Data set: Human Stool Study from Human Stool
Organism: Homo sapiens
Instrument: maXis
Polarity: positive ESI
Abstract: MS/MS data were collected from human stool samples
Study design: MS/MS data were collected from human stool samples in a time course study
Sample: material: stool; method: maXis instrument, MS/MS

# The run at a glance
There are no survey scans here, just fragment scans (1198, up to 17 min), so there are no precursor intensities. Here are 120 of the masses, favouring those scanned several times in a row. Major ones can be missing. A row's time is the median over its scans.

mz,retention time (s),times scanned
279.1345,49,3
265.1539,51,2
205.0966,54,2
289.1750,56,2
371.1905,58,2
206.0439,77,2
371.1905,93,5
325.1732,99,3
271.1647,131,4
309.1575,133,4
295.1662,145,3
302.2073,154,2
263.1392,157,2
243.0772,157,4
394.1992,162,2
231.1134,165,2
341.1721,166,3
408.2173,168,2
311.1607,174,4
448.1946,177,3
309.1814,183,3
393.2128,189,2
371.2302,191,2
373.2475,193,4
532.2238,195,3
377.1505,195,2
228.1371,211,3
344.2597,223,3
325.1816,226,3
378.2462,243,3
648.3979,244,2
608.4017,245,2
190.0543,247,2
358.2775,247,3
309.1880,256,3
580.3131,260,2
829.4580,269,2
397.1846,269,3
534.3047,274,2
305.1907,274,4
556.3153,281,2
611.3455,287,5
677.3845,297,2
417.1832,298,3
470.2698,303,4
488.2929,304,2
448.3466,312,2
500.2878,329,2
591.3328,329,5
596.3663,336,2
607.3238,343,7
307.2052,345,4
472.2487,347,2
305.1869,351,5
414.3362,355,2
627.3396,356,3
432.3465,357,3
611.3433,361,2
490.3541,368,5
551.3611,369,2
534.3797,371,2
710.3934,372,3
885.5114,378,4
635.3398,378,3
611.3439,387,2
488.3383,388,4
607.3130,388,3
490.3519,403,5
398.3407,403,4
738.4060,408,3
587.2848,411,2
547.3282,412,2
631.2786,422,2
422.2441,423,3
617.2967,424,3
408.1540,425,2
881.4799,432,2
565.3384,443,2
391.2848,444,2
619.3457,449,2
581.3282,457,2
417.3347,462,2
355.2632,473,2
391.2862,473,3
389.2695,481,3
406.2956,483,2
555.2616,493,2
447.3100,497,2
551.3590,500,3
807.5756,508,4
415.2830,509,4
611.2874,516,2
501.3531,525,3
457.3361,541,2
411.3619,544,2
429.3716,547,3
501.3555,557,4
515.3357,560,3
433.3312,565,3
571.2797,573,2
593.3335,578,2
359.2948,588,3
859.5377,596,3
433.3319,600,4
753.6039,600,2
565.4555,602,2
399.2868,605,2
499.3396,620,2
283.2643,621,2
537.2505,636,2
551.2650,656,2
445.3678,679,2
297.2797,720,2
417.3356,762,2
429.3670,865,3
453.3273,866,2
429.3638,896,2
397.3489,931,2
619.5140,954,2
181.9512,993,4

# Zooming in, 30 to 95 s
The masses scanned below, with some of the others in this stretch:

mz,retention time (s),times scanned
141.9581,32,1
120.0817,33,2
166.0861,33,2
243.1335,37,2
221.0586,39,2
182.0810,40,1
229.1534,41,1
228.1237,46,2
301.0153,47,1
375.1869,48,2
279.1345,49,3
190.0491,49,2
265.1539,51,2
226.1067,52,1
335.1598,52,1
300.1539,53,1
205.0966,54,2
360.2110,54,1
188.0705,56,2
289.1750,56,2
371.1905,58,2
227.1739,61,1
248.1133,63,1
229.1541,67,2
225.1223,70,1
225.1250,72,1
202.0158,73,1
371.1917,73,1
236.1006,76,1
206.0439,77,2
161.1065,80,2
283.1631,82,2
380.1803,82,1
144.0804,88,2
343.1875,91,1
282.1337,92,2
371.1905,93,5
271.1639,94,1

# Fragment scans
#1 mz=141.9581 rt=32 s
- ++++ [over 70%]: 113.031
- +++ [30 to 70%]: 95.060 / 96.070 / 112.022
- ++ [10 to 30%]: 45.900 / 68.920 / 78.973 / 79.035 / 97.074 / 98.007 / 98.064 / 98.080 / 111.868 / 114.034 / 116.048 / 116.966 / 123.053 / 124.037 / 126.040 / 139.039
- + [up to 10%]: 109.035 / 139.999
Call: Not annotated.

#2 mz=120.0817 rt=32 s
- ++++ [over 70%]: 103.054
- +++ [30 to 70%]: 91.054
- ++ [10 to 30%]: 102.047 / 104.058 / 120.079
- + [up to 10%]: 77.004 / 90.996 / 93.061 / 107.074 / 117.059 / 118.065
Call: Composition C8H10N+; not identified further.
Fragment ions:
  91.054 = C7H7+ (CH3N lost)
  102.047 = C8H6+•
  103.054 = C8H7+ (NH3 lost)
  120.079 = precursor

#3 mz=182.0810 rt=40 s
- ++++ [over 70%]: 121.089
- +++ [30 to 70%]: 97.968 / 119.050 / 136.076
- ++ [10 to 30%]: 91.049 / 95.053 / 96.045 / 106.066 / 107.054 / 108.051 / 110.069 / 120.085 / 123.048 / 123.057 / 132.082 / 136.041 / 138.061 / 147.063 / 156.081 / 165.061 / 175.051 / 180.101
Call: C9H12NO3+; most likely C9H11NO3 as [M+H]+. No structure assigned. Much of the strong signal is not assigned to this ion.

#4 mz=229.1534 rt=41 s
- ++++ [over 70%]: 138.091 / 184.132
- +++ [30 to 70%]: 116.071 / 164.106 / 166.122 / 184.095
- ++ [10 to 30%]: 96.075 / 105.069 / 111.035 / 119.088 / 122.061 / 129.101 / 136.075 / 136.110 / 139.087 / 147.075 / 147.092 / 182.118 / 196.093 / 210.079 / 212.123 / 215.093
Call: Tentative composition C11H21N2O3+. The call may need more than this one scan.
Fragment ions:
  105.069 = C8H9+
  116.071 = C5H10NO2+
  122.061 = C7H8NO+
  136.075 = C8H10NO+
  138.091 = C8H12NO+ (C3H9NO2 lost)
  139.087 = C7H11N2O+ (C4H10O2 lost)
  147.075 = C5H11N2O3+ (C6H10 lost)
  147.092 = C9H11N2+
  164.106 = C10H14NO+
  166.122 = C10H16NO+ (CH5NO2 lost)
  182.118 = C10H16NO2+ (CH5NO lost)
  184.132 = C10H18NO2+ (CH3NO lost)

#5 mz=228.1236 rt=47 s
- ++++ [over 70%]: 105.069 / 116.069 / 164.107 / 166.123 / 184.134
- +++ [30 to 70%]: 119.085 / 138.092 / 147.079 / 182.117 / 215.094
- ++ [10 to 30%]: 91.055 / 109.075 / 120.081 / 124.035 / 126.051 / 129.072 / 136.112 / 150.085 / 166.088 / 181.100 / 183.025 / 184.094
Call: Composition C11H18NO4+; not identified further.
Fragment ions:
  91.055 = C7H7+
  105.069 = C8H9+
  116.069 = C5H10NO2+
  119.085 = C9H11+
  120.081 = C8H10N+
  136.112 = C9H14N+ (C2H4O4 lost)
  138.092 = C8H12NO+ (C3H6O3 lost)
  147.079 = C10H11O+
  164.107 = C10H14NO+ (CH2O2 + H2O lost)
  166.123 = C10H16NO+ (CH2O3 lost)
  182.117 = C10H16NO2+ (CH2O2 lost)
  184.134 = C10H18NO2+ (CO2 lost)

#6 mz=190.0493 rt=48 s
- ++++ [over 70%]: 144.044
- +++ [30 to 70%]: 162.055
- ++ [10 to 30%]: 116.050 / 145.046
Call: [M+H]+ of C10H7NO3, probably Kynurenic acid, O=C(O)c1cc(=O)c2ccccc2[nH]1. Class: Quinolines and derivatives. This scan alone may not settle the call.
Fragment ions:
  116.050 = C8H6N+ (C2H2O3 lost)
  144.044 = C9H6NO+ (CH2O2 lost)
  162.055 = C9H8NO2+ (CO lost)
Chance of each structure for C10H7NO3 [M+H]+:
  74% Kynurenic acid, O=C(O)c1cc(=O)c2ccccc2[nH]1
  5% 8-hydroxy-2-quinolinecarboxylic acid, O=C(O)c1ccc2cccc(O)c2n1
  21% other

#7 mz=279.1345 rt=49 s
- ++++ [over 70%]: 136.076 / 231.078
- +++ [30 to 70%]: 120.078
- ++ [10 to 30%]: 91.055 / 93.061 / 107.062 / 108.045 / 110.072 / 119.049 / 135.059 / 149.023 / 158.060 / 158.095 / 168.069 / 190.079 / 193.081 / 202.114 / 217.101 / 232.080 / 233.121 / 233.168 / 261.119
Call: Ranked ion formulas (unconfirmed): C14H19N2O4+ 0.44. Low-mass fragments fit 108.045 C6H6NO+, 91.055 C7H7+.

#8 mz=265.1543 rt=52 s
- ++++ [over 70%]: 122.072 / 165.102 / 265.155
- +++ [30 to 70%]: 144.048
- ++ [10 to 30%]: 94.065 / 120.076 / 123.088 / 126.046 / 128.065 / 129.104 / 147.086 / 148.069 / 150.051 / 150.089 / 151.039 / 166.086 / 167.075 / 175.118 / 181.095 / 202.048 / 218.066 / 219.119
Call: Tentative composition C14H21N2O3+. The call may need more than this one scan.

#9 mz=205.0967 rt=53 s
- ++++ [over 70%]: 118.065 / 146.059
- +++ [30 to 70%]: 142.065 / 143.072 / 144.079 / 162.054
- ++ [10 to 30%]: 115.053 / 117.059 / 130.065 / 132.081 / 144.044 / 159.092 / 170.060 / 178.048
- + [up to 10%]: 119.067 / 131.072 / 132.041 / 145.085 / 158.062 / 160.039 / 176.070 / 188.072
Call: Tentatively Tryptophan, NC(Cc1c[nH]c2ccccc12)C(=O)O (C11H12N2O2, [M+H]+). Class: Indoles and derivatives.
Fragment ions:
  115.053 = C9H7+ (C2H6N2O2 lost)
  118.065 = C8H8N+ (C3H5NO2 lost)
  130.065 = C9H8N+ (C2H5NO2 lost)
  132.081 = C9H10N+ (C2H3NO2 lost)
  142.065 = C10H8N+ (CH5NO2 lost)
  143.072 = C10H9N+•
  144.044 = C9H6NO+ (C2H7NO lost)
  146.059 = C9H8NO+ (C2H5NO lost)
  159.092 = C10H11N2+ (CH2O2 lost)
  160.039 = C9H6NO2+ (C2H7N lost)
  162.054 = C9H8NO2+ (C2H5N lost)
  170.060 = C11H8NO+ (H2O + NH3 lost)
  176.070 = C10H10NO2+ (CH3N lost)
Chance of each structure for C11H12N2O2 [M+H]+:
  69% Tryptophan, NC(Cc1c[nH]c2ccccc12)C(=O)O
  31% other

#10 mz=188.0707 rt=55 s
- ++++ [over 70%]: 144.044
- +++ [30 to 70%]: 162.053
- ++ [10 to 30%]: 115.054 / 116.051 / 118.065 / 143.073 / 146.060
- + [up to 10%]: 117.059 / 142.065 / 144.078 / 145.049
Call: Appears at about the same time as scan 9, and together they fit one molecule, C11H12N2O2, as [M+H]+ there and [M+H-NH3]+ here. That would make the ion C11H10NO2+.
Fragment ions:
  118.065 = C8H8N+ (C3H2O2 lost)
  144.044 = C9H6NO+ (C2H4O lost)
  146.060 = C9H8NO+ (C2H2O lost)
  162.053 = C9H8NO2+ (C2H2 lost)

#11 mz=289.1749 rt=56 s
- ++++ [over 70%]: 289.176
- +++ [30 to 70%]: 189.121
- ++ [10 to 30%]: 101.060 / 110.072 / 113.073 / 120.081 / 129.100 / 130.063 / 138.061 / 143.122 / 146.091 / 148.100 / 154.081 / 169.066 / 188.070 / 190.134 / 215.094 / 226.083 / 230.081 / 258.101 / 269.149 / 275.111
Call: Low-mass fragments fit 120.081 C8H10N+, 101.060 C5H9O2+.

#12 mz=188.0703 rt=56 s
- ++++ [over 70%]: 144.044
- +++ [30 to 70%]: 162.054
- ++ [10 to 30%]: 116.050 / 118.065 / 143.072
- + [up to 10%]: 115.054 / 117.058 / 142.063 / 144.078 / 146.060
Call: Elutes with scan 9, and the two masses fit one molecule, C11H12N2O2, as [M+H]+ there and [M+H-NH3]+ here. That would make the ion C11H10NO2+.
Fragment ions:
  116.050 = C8H6N+ (C3H4O2 lost)
  118.065 = C8H8N+ (C3H2O2 lost)
  144.044 = C9H6NO+ (C2H4O lost)
  146.060 = C9H8NO+ (C2H2O lost)
  162.054 = C9H8NO2+ (C2H2 lost)

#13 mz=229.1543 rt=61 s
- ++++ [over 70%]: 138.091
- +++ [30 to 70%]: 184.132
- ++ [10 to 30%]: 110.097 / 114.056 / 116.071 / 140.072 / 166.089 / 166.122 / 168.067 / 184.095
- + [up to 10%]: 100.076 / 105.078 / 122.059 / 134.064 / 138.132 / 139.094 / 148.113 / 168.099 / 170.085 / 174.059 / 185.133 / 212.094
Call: C11H21N2O3+; most likely C11H20N2O3 as [M+H]+. No structure assigned.
Fragment ions:
  100.076 = C5H10NO+
  110.097 = C7H12N+
  114.056 = C5H8NO2+
  116.071 = C5H10NO2+
  122.059 = C7H8NO+
  138.091 = C8H12NO+ (C3H9NO2 lost)
  140.072 = C7H10NO2+ (C4H11NO lost)
  166.122 = C10H16NO+ (CH5NO2 lost)
  184.095 = C9H14NO3+ (C2H7N lost)
  184.132 = C10H18NO2+ (CH3NO lost)

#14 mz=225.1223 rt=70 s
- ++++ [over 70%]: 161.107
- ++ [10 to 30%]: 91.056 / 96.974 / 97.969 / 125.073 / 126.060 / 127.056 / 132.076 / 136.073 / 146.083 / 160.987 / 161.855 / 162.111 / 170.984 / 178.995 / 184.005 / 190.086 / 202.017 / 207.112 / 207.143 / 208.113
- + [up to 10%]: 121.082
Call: Tentative composition C9H18N2NaO3+. This ion alone may not settle the call. Much of the strong signal is not assigned to this ion.

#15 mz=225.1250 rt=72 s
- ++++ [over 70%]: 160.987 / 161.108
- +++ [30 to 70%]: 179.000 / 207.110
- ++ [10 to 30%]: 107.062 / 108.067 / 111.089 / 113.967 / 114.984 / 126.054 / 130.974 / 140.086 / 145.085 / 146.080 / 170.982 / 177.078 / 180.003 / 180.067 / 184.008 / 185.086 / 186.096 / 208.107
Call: Tentative composition C11H17N2O3+. The call may need more than this one scan. Much of the strong signal is not assigned to this ion.

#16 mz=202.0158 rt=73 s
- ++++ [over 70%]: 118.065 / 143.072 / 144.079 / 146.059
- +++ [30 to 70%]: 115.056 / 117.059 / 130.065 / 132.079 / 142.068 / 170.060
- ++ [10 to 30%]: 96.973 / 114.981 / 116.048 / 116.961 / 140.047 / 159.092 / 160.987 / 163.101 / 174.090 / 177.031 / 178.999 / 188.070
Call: Unassigned.

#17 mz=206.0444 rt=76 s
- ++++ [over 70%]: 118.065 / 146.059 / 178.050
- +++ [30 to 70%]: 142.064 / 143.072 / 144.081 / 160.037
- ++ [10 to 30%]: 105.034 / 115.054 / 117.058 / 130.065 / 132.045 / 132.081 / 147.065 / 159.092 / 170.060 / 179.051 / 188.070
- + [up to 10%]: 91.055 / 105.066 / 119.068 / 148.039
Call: C10H8NO4+; most likely C10H7NO4 as [M+H]+. No structure assigned.
Fragment ions:
  91.055 = C7H7+
  105.034 = C7H5O+
  115.054 = C9H7+ (CHNO4 lost)
  117.058 = C8H7N+•
  118.065 = C8H8N+ (C2O4 lost)
  132.045 = C8H6NO+ (C2H2O3 lost)
  148.039 = C8H6NO2+ (C2H2O2 lost)
  178.050 = C9H8NO3+ (CO lost)
Chance of each structure for C10H7NO4 [M+H]+:
  23% xanthurenic acid, O=C(O)c1cc(O)c2cccc(O)c2n1
  3% 3-hydroxykynurenic acid, O=C(O)c1[nH]c2ccccc2c(=O)c1O
  74% other

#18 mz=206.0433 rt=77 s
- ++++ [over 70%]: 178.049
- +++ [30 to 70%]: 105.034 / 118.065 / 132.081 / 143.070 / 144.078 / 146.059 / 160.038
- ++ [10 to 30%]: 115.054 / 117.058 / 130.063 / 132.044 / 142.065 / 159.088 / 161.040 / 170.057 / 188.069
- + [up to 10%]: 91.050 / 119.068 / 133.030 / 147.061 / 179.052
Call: C10H8NO4+; most likely C10H7NO4 as [M+H]+. No structure assigned.
Fragment ions:
  105.034 = C7H5O+
  115.054 = C9H7+ (CHNO4 lost)
  117.058 = C8H7N+•
  118.065 = C8H8N+ (C2O4 lost)
  132.044 = C8H6NO+ (C2H2O3 lost)
  178.049 = C9H8NO3+ (CO lost)
Chance of each structure for C10H7NO4 [M+H]+:
  22% xanthurenic acid, O=C(O)c1cc(O)c2cccc(O)c2n1
  7% 6-hydroxykynurenic acid, O=C(O)c1cc(=O)c2cc(O)ccc2[nH]1
  71% other

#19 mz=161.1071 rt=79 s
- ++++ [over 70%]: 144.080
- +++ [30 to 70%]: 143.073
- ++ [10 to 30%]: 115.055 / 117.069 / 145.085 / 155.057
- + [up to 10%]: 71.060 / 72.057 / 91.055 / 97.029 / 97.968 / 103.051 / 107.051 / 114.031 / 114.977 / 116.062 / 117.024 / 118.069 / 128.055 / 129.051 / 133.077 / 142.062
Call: [M+H]+ of C10H12N2, probably Tryptamine, NCCc1c[nH]c2ccccc12. Class: Indoles and derivatives.
Fragment ions:
  71.060 = C3H7N2+ (C7H6 lost)
  91.055 = C7H7+ (C3H6N2 lost)
  115.055 = C9H7+ (CH6N2 lost)
  117.069 = C9H9+ (CH4N2 lost)
  143.073 = C10H9N+•
  144.080 = C10H10N+ (NH3 lost)
Chance of each structure for C10H12N2 [M+H]+:
  80% Tryptamine, NCCc1c[nH]c2ccccc12
  20% other

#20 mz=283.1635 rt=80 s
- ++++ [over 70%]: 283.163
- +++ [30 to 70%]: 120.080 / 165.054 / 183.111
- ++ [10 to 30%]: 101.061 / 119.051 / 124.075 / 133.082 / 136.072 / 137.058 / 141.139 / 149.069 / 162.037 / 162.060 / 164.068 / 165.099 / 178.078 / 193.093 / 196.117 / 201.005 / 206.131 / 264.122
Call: Low-mass fragments fit 141.139 C8H17N2+, 101.061 C5H9O2+.

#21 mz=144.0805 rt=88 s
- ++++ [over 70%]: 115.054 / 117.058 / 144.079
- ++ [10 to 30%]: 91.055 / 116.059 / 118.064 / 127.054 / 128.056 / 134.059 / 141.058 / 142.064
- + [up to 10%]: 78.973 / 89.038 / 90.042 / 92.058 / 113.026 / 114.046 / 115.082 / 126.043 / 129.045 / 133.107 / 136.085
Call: Composition C10H10N+; not identified further. Class: Indoles and derivatives.
Fragment ions:
  89.038 = C7H5+ (C3H5N lost)
  114.046 = C9H6+•
  115.054 = C9H7+ (CH3N lost)
  117.058 = C8H7N+•
  127.054 = C10H7+ (NH3 lost)
  144.079 = precursor

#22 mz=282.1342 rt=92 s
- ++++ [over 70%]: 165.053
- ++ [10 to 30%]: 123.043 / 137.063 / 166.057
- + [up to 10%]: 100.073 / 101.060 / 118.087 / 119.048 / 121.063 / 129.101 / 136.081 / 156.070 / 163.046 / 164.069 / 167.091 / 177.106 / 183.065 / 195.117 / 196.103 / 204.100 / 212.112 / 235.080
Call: Composition C14H20NO5+; not identified further. Much of the strong signal is not assigned to this ion.

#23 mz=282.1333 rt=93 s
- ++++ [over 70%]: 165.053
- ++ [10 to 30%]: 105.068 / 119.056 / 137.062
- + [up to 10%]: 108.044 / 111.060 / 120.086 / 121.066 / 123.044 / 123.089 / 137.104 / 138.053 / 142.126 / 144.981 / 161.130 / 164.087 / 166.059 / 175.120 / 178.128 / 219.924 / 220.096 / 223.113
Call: Composition C14H20NO5+; not identified further.
Fragment ions:
  108.044 = C6H6NO+
  123.044 = C7H7O2+
  165.053 = C9H9O3+
  220.096 = C12H14NO3+ (C2H6O2 lost)

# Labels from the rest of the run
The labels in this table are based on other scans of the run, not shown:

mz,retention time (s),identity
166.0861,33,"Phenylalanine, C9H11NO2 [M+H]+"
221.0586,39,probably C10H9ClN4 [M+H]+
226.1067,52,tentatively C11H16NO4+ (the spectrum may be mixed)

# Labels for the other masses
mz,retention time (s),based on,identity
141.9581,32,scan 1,unlabelled
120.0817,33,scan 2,C8H10N+
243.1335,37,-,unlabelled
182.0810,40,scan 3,probably C9H11NO3 [M+H]+ (the spectrum may be mixed)
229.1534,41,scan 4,tentatively C11H21N2O3+
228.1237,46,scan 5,C11H18NO4+
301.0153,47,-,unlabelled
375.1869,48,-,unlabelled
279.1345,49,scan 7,unlabelled
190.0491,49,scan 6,"likely Kynurenic acid, C10H7NO3 [M+H]+"
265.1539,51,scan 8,tentatively C14H21N2O3+
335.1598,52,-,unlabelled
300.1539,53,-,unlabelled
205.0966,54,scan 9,"tentatively Tryptophan, C11H12N2O2 [M+H]+"
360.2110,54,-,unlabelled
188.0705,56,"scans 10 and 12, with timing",probably [M+H-NH3]+ of the molecule that gives 205.0966 (tentatively Tryptophan)
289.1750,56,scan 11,unlabelled
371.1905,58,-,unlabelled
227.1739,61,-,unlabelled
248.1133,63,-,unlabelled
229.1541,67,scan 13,probably C11H20N2O3 [M+H]+
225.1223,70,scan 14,tentatively C9H18N2NaO3+ (the spectrum may be mixed)
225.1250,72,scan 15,tentatively C11H17N2O3+ (the spectrum may be mixed)
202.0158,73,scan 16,unlabelled
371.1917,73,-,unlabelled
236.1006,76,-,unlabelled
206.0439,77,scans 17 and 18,probably C10H7NO4 [M+H]+
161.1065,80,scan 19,"likely Tryptamine, C10H12N2 [M+H]+"
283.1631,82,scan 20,unlabelled
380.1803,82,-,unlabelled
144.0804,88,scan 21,C10H10N+
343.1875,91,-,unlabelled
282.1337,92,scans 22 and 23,probably C14H20NO5+ (the spectrum may be mixed)
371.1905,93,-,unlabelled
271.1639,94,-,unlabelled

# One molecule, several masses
- At 54 s, 2 masses probably come from one molecule, tentatively Tryptophan (C11H12N2O2): 205.0966 [M+H]+ and 188.0705 [M+H-NH3]+.